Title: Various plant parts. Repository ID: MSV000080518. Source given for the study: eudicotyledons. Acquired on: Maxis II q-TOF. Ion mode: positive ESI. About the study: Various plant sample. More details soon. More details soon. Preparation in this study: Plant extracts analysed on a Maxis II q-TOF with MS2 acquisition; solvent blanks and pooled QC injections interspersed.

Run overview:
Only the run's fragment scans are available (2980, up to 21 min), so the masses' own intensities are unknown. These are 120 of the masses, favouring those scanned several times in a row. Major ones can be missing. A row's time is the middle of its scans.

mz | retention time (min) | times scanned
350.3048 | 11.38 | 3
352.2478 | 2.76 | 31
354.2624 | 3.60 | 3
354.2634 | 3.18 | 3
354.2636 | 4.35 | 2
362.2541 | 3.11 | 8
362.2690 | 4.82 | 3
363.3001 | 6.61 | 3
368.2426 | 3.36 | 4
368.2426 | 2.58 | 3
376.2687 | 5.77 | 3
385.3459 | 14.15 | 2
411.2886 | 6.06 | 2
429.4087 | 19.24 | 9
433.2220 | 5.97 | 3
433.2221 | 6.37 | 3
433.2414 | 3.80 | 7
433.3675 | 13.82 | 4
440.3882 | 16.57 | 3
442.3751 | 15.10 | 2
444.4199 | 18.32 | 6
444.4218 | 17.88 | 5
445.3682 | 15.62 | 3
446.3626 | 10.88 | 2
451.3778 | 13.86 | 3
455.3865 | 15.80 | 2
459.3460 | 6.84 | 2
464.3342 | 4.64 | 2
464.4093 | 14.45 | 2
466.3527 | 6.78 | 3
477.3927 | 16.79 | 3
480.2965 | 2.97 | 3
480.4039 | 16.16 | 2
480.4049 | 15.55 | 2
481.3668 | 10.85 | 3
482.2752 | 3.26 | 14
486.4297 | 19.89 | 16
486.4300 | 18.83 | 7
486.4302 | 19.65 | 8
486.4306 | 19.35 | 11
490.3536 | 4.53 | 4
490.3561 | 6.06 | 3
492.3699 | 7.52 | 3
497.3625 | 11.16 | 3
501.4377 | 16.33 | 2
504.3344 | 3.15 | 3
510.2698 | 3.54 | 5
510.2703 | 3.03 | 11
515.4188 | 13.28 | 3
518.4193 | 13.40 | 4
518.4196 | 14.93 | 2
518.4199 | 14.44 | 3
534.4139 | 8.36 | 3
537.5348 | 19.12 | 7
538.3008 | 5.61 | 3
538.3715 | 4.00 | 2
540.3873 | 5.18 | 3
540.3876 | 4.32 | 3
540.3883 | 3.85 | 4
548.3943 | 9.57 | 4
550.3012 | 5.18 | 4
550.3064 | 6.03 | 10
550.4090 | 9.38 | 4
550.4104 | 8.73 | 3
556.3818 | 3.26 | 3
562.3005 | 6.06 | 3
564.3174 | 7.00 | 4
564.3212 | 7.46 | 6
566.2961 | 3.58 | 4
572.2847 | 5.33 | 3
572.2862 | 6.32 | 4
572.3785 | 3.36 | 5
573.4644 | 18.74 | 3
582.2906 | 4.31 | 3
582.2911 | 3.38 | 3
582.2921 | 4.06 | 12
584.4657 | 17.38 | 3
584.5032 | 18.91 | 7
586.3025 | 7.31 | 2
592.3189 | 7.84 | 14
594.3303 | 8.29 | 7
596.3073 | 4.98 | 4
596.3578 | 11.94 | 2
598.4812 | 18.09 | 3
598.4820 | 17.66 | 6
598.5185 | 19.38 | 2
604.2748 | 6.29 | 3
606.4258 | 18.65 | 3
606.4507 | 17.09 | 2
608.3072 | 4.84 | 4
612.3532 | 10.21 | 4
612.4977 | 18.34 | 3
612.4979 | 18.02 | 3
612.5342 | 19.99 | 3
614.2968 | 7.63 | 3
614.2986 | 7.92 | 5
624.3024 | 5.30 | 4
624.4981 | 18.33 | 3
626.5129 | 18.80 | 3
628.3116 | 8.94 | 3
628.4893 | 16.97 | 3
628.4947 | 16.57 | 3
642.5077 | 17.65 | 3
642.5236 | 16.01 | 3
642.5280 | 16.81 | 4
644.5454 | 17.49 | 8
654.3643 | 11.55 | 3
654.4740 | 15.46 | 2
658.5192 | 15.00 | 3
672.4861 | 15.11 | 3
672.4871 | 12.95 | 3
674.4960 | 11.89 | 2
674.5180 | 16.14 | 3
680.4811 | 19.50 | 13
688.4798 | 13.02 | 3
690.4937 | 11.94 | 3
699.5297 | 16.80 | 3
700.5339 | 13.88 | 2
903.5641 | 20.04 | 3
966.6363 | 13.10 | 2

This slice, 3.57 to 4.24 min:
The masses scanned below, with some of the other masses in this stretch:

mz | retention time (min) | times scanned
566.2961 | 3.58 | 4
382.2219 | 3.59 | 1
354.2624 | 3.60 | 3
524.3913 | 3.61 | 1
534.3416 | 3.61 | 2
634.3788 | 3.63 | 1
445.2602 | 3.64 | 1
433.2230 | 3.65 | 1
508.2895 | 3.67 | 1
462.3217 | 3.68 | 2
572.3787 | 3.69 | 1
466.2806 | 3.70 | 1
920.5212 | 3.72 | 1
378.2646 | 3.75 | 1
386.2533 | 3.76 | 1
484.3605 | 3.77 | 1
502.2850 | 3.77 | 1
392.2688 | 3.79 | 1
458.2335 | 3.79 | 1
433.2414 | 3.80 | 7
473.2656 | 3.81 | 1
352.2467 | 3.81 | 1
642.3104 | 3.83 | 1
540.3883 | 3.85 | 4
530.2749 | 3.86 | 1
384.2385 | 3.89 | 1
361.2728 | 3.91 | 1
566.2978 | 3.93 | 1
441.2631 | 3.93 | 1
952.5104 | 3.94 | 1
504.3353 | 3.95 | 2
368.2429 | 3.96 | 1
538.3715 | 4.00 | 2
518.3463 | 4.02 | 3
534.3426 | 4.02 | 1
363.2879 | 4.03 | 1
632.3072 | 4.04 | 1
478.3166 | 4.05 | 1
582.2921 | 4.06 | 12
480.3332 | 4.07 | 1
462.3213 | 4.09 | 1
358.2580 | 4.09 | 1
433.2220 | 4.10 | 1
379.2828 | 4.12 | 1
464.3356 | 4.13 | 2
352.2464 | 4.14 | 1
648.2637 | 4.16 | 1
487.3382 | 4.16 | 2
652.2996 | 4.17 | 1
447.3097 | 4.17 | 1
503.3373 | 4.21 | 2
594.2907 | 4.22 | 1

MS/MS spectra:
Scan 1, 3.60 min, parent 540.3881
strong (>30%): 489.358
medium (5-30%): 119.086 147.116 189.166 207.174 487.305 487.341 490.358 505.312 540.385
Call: Likely formula C30H50O7 ([M+NH4]+, ion C30H54NO7+).

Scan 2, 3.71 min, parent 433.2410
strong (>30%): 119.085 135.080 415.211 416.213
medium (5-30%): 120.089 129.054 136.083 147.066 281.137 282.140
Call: Candidate ion formulas, none certain: C20H34N4NaO5+ 0.23; C22H33N4O5+ 0.22. Losses from the precursor: NH3 to 416.213.

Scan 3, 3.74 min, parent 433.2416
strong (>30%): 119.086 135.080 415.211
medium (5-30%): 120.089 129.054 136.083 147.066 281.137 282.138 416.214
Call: Candidate ion formulas, none certain: C22H33N4O5+ 0.25; C20H34N4NaO5+ 0.08. Losses from the precursor: NH3 to 416.214.

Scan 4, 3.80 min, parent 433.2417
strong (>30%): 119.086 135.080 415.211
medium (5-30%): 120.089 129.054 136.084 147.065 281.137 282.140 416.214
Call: Candidate ion formulas, none certain: C22H33N4O5+ 0.29; C20H34N4NaO5+ 0.16. Losses from the precursor: NH3 to 416.214.

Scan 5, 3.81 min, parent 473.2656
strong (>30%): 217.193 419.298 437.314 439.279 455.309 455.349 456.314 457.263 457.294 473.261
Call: Losses from the precursor: H2S to 439.279.

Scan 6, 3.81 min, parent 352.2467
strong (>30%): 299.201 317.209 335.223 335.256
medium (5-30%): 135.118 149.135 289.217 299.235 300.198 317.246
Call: Tentative composition C20H34NO4+.
Peak formulas, by exact mass:
m/z 289.217 C19H29O2+
m/z 299.201 C20H27O2+
m/z 300.198 C19H26NO2+
m/z 317.209 C20H29O3+
m/z 335.223 C20H31O4+

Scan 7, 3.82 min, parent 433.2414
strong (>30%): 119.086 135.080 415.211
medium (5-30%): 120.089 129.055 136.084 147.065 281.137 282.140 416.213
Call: Candidate ion formulas, none certain: C22H33N4O5+ 0.28; C20H34N4NaO5+ 0.18. Losses from the precursor: NH3 to 416.213.

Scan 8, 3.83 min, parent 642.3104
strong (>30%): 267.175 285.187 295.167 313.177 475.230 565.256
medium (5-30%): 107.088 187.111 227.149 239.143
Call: Tentative composition C31H48NO13+.
Peak formulas, by exact mass:
m/z 187.111 C13H15O+
m/z 239.143 C17H19O+
m/z 267.175 C19H23O+
m/z 285.187 C19H25O2+
m/z 295.167 C20H23O2+
m/z 313.177 C20H25O3+
m/z 475.230 C26H35O8+

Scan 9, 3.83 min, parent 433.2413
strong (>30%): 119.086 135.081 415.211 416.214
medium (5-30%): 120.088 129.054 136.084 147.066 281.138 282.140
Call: Candidate ion formulas, none certain: C22H33N4O5+ 0.30; C20H34N4NaO5+ 0.11. Losses from the precursor: NH3 to 416.214.

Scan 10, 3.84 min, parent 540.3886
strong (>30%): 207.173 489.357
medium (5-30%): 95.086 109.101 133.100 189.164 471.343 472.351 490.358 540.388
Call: Likely formula C30H50O7 ([M+NH4]+, ion C30H54NO7+).

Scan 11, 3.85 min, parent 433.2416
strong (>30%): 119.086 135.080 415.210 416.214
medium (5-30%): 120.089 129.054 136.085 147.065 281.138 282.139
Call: Candidate ion formulas, none certain: C22H33N4O5+ 0.26; C20H34N4NaO5+ 0.13. Losses from the precursor: NH3 to 416.214. Low-mass fragments fit 119.086 C9H11+.

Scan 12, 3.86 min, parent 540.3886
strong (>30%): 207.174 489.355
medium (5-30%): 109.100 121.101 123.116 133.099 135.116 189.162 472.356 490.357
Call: Likely formula C30H50O7 ([M+NH4]+, ion C30H54NO7+).
Peak formulas, by exact mass:
m/z 109.100 C8H13+
m/z 133.099 C10H13+
m/z 207.174 C14H23O+

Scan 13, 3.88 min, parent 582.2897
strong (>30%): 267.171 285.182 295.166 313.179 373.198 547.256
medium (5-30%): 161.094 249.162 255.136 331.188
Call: Tentative composition C29H44NO11+.
Peak formulas, by exact mass:
m/z 161.094 C11H13O+
m/z 249.162 C19H21+
m/z 255.136 C17H19O2+
m/z 267.171 C19H23O+
m/z 285.182 C19H25O2+
m/z 295.166 C20H23O2+
m/z 313.179 C20H25O3+
m/z 331.188 C20H27O4+
m/z 373.198 C22H29O5+
m/z 547.256 C29H39O10+

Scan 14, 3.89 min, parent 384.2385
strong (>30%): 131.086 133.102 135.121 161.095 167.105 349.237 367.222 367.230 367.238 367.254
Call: Tentative composition C20H34NO6+.
Peak formulas, by exact mass:
m/z 131.086 C10H11+
m/z 133.102 C10H13+
m/z 161.095 C11H13O+
m/z 167.105 C10H15O2+

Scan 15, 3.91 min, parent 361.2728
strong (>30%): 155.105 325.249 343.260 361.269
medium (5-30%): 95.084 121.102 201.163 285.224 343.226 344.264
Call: Composition C23H37O3+; not identified further.
Peak formulas, by exact mass:
m/z 95.084 C7H11+
m/z 155.105 C9H15O2+
m/z 201.163 C15H21+
m/z 325.249 C23H33O+
m/z 343.260 C23H35O2+
m/z 361.269 C23H37O3+ (precursor)

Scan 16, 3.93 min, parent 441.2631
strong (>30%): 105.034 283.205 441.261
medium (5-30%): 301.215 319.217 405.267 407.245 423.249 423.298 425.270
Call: Composition C27H37O5+; not identified further.
Peak formulas, by exact mass:
m/z 105.034 C7H5O+
m/z 283.205 C20H27O+
m/z 301.215 C20H29O2+
m/z 423.249 C27H35O4+
m/z 441.261 C27H37O5+ (precursor)

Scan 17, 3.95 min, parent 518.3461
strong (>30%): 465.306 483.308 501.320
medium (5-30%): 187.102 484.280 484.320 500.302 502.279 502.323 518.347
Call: Composition C30H48NO6+; not identified further.
Peak formulas, by exact mass:
m/z 483.308 C30H43O5+
m/z 501.320 C30H45O6+
m/z 518.347 C30H48NO6+ (precursor)

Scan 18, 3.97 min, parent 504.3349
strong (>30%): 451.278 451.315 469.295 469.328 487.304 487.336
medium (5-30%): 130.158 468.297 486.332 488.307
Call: Losses from the precursor: NH3 to 487.304, H2O + NH3 to 469.295. Low-mass fragments fit 130.158 C8H20N+.

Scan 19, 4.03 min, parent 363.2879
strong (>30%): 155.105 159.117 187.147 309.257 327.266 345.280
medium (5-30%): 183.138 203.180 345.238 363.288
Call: Tentative composition C23H39O3+. Likely class: Steroids and steroid derivatives.
Peak formulas, by exact mass:
m/z 155.105 C9H15O2+
m/z 159.117 C12H15+
m/z 183.138 C11H19O2+
m/z 187.147 C14H19+
m/z 309.257 C23H33+
m/z 327.266 C23H35O+
m/z 345.280 C23H37O2+
m/z 363.288 C23H39O3+ (precursor)

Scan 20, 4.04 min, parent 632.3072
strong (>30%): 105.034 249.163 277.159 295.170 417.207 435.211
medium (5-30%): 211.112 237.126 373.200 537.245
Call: Likely formula C33H42O11 ([M+NH4]+, ion C33H46NO11+).
Peak formulas, by exact mass:
m/z 105.034 C7H5O+
m/z 211.112 C15H15O+
m/z 237.126 C17H17O+
m/z 249.163 C19H21+
m/z 277.159 C20H21O+
m/z 295.170 C20H23O2+
m/z 373.200 C22H29O5+
m/z 417.207 C20H33O9+
m/z 435.211 C27H31O5+
m/z 537.245 C31H37O8+

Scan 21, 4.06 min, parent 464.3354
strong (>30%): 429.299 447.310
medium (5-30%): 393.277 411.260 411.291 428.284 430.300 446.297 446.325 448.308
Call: Likely formula C27H42O5 ([M+NH4]+, ion C27H46NO5+).
Peak formulas, by exact mass:
m/z 393.277 C27H37O2+
m/z 411.291 C27H39O3+
m/z 429.299 C27H41O4+
m/z 446.325 C27H44NO4+
m/z 447.310 C27H43O5+
m/z 448.308 C26H42NO5+
Possible structures for C27H42O5 [M+NH4]+ (probability):
CC(CCC(=O)O)C1CCC2(C)C3C(=O)CC4C(C)(C)C(O)CCC4(C)C3C(=O)CC12C (0.11)
other (0.89)

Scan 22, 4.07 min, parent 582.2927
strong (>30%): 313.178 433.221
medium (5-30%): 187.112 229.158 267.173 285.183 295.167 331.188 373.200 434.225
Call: Likely formula C29H40O11 ([M+NH4]+, ion C29H44NO11+).
Peak formulas, by exact mass:
m/z 187.112 C13H15O+
m/z 229.158 C16H21O+
m/z 267.173 C19H23O+
m/z 285.183 C19H25O2+
m/z 295.167 C20H23O2+
m/z 313.178 C20H25O3+
m/z 331.188 C20H27O4+
m/z 373.200 C22H29O5+
m/z 433.221 C24H33O7+

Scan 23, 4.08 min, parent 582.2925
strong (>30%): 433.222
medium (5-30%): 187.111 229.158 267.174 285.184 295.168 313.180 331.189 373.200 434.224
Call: Likely formula C29H40O11 ([M+NH4]+, ion C29H44NO11+).
Peak formulas, by exact mass:
m/z 187.111 C13H15O+
m/z 229.158 C16H21O+
m/z 267.174 C19H23O+
m/z 285.184 C19H25O2+
m/z 295.168 C20H23O2+
m/z 313.180 C20H25O3+
m/z 331.189 C20H27O4+
m/z 373.200 C22H29O5+
m/z 433.222 C24H33O7+

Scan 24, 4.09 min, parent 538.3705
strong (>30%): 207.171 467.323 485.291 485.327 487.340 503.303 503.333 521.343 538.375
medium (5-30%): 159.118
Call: Composition C30H52NO7+; not identified further. A better scan would help confirm this.
Peak formulas, by exact mass:
m/z 159.118 C12H15+
m/z 485.327 C30H45O5+
m/z 503.333 C30H47O6+
m/z 521.343 C30H49O7+
m/z 538.375 C30H52NO7+ (precursor)

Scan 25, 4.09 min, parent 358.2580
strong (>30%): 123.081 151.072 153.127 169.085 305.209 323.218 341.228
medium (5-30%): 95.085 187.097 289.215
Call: Likely formula C19H32O5 ([M+NH4]+, ion C19H36NO5+).
Peak formulas, by exact mass:
m/z 95.085 C7H11+
m/z 123.081 C8H11O+
m/z 153.127 C10H17O+
m/z 169.085 C9H13O3+
m/z 187.097 C9H15O4+
m/z 305.209 C19H29O3+
m/z 323.218 C19H31O4+
m/z 341.228 C19H33O5+

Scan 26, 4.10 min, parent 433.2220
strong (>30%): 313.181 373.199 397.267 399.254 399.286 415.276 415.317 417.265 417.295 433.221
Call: Tentative composition C24H33O7+.

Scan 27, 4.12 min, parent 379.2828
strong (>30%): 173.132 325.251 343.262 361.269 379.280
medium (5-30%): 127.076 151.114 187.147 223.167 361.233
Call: Tentative composition C23H39O4+.
Peak formulas, by exact mass:
m/z 127.076 C7H11O2+
m/z 173.132 C13H17+
m/z 187.147 C14H19+
m/z 223.167 C14H23O2+
m/z 325.251 C23H33O+
m/z 343.262 C23H35O2+
m/z 361.269 C23H37O3+
m/z 379.280 C23H39O4+ (precursor)

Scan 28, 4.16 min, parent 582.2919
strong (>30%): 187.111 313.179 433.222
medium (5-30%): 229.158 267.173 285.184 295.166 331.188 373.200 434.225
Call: Likely formula C29H40O11 ([M+NH4]+, ion C29H44NO11+).
Peak formulas, by exact mass:
m/z 187.111 C13H15O+
m/z 229.158 C16H21O+
m/z 267.173 C19H23O+
m/z 285.184 C19H25O2+
m/z 295.166 C20H23O2+
m/z 313.179 C20H25O3+
m/z 331.188 C20H27O4+
m/z 373.200 C22H29O5+
m/z 433.222 C24H33O7+

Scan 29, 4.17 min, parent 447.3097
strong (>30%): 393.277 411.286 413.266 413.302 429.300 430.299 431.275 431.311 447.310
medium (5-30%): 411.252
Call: Comes out with scan 21, and together they fit one molecule, C27H42O5, as [M+NH4]+ there and [M+H]+ here. The ion is then C27H43O5+.
Peak formulas, by exact mass:
m/z 393.277 C27H37O2+
m/z 411.286 C27H39O3+
m/z 413.266 C26H37O4+
m/z 429.300 C27H41O4+
m/z 431.275 C26H39O5+
m/z 447.310 C27H43O5+ (precursor)

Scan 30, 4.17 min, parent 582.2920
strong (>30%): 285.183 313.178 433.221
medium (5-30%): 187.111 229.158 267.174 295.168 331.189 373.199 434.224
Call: Likely formula C29H40O11 ([M+NH4]+, ion C29H44NO11+).
Peak formulas, by exact mass:
m/z 187.111 C13H15O+
m/z 229.158 C16H21O+
m/z 267.174 C19H23O+
m/z 285.183 C19H25O2+
m/z 295.168 C20H23O2+
m/z 313.178 C20H25O3+
m/z 331.189 C20H27O4+
m/z 373.199 C22H29O5+
m/z 433.221 C24H33O7+

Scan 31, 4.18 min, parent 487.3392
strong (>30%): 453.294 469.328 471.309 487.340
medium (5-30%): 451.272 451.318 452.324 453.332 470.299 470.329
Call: Composition C30H47O5+; not identified further.
Peak formulas, by exact mass:
m/z 451.318 C30H43O3+
m/z 453.294 C29H41O4+
m/z 469.328 C30H45O4+
m/z 471.309 C29H43O5+
m/z 487.340 C30H47O5+ (precursor)

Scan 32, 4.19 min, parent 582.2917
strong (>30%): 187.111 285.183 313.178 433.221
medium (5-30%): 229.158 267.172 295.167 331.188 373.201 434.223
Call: Likely formula C29H40O11 ([M+NH4]+, ion C29H44NO11+).
Peak formulas, by exact mass:
m/z 187.111 C13H15O+
m/z 229.158 C16H21O+
m/z 267.172 C19H23O+
m/z 285.183 C19H25O2+
m/z 295.167 C20H23O2+
m/z 313.178 C20H25O3+
m/z 331.188 C20H27O4+
m/z 373.201 C22H29O5+
m/z 433.221 C24H33O7+

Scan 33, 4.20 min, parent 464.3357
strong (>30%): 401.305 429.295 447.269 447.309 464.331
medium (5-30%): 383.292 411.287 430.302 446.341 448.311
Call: Likely formula C27H42O5 ([M+NH4]+, ion C27H46NO5+).
Peak formulas, by exact mass:
m/z 383.292 C26H39O2+
m/z 401.305 C26H41O3+
m/z 411.287 C27H39O3+
m/z 429.295 C27H41O4+
m/z 447.309 C27H43O5+
m/z 464.331 C27H46NO5+ (precursor)
Possible structures for C27H42O5 [M+NH4]+ (probability):
CC(CCC(=O)O)C1CCC2(C)C3C(=O)CC4C(C)(C)C(O)CCC4(C)C3C(=O)CC12C (0.11)
other (0.89)

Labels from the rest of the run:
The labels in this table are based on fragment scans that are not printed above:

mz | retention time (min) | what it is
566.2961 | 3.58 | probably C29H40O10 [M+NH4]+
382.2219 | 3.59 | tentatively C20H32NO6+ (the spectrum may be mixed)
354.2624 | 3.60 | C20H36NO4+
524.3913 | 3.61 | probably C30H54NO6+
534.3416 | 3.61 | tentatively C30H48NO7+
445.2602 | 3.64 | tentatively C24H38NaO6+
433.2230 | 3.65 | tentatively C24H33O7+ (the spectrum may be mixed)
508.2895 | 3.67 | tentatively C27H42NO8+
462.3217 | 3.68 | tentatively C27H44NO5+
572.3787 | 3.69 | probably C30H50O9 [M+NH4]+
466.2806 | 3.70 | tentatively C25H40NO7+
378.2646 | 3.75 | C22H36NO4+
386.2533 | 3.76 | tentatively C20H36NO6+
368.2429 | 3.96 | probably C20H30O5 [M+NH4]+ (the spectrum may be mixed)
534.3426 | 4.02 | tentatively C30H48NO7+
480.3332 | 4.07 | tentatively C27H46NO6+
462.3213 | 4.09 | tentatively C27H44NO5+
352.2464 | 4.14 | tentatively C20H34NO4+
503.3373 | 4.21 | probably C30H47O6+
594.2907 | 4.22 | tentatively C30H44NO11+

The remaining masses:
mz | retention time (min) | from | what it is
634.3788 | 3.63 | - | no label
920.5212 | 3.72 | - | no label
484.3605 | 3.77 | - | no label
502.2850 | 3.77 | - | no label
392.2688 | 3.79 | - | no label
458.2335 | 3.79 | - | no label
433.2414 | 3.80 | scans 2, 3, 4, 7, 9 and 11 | no label
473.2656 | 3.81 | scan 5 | no label
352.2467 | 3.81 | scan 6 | tentatively C20H34NO4+
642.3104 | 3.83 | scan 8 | tentatively C31H48NO13+
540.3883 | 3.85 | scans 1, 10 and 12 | probably C30H50O7 [M+NH4]+
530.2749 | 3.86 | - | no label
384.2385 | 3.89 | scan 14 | tentatively C20H34NO6+
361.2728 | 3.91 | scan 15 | C23H37O3+
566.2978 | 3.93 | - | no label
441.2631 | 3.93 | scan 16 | C27H37O5+
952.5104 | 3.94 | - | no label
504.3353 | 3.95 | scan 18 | no label
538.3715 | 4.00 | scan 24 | probably C30H52NO7+
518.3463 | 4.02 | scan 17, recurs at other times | C30H48NO6+ (perhaps background, or a peak's tail)
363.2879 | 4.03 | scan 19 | tentatively C23H39O3+
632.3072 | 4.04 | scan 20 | probably C33H42O11 [M+NH4]+
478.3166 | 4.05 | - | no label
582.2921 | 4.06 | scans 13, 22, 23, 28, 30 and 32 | probably C29H40O11 [M+NH4]+
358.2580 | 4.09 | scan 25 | probably C19H32O5 [M+NH4]+
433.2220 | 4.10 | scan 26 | tentatively C24H33O7+
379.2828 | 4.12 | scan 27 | tentatively C23H39O4+
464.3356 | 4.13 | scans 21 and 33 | probably C27H42O5 [M+NH4]+
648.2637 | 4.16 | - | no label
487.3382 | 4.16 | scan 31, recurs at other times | C30H47O5+ (perhaps background, or a peak's tail)
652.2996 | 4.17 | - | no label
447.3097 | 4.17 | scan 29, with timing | probably [M+H]+ of the molecule that gives 464.3356 (C27H42O5)

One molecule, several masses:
- At 4.13 min, 2 masses probably come from one molecule, C27H42O5: 464.3356 [M+NH4]+ and 447.3097 [M+H]+.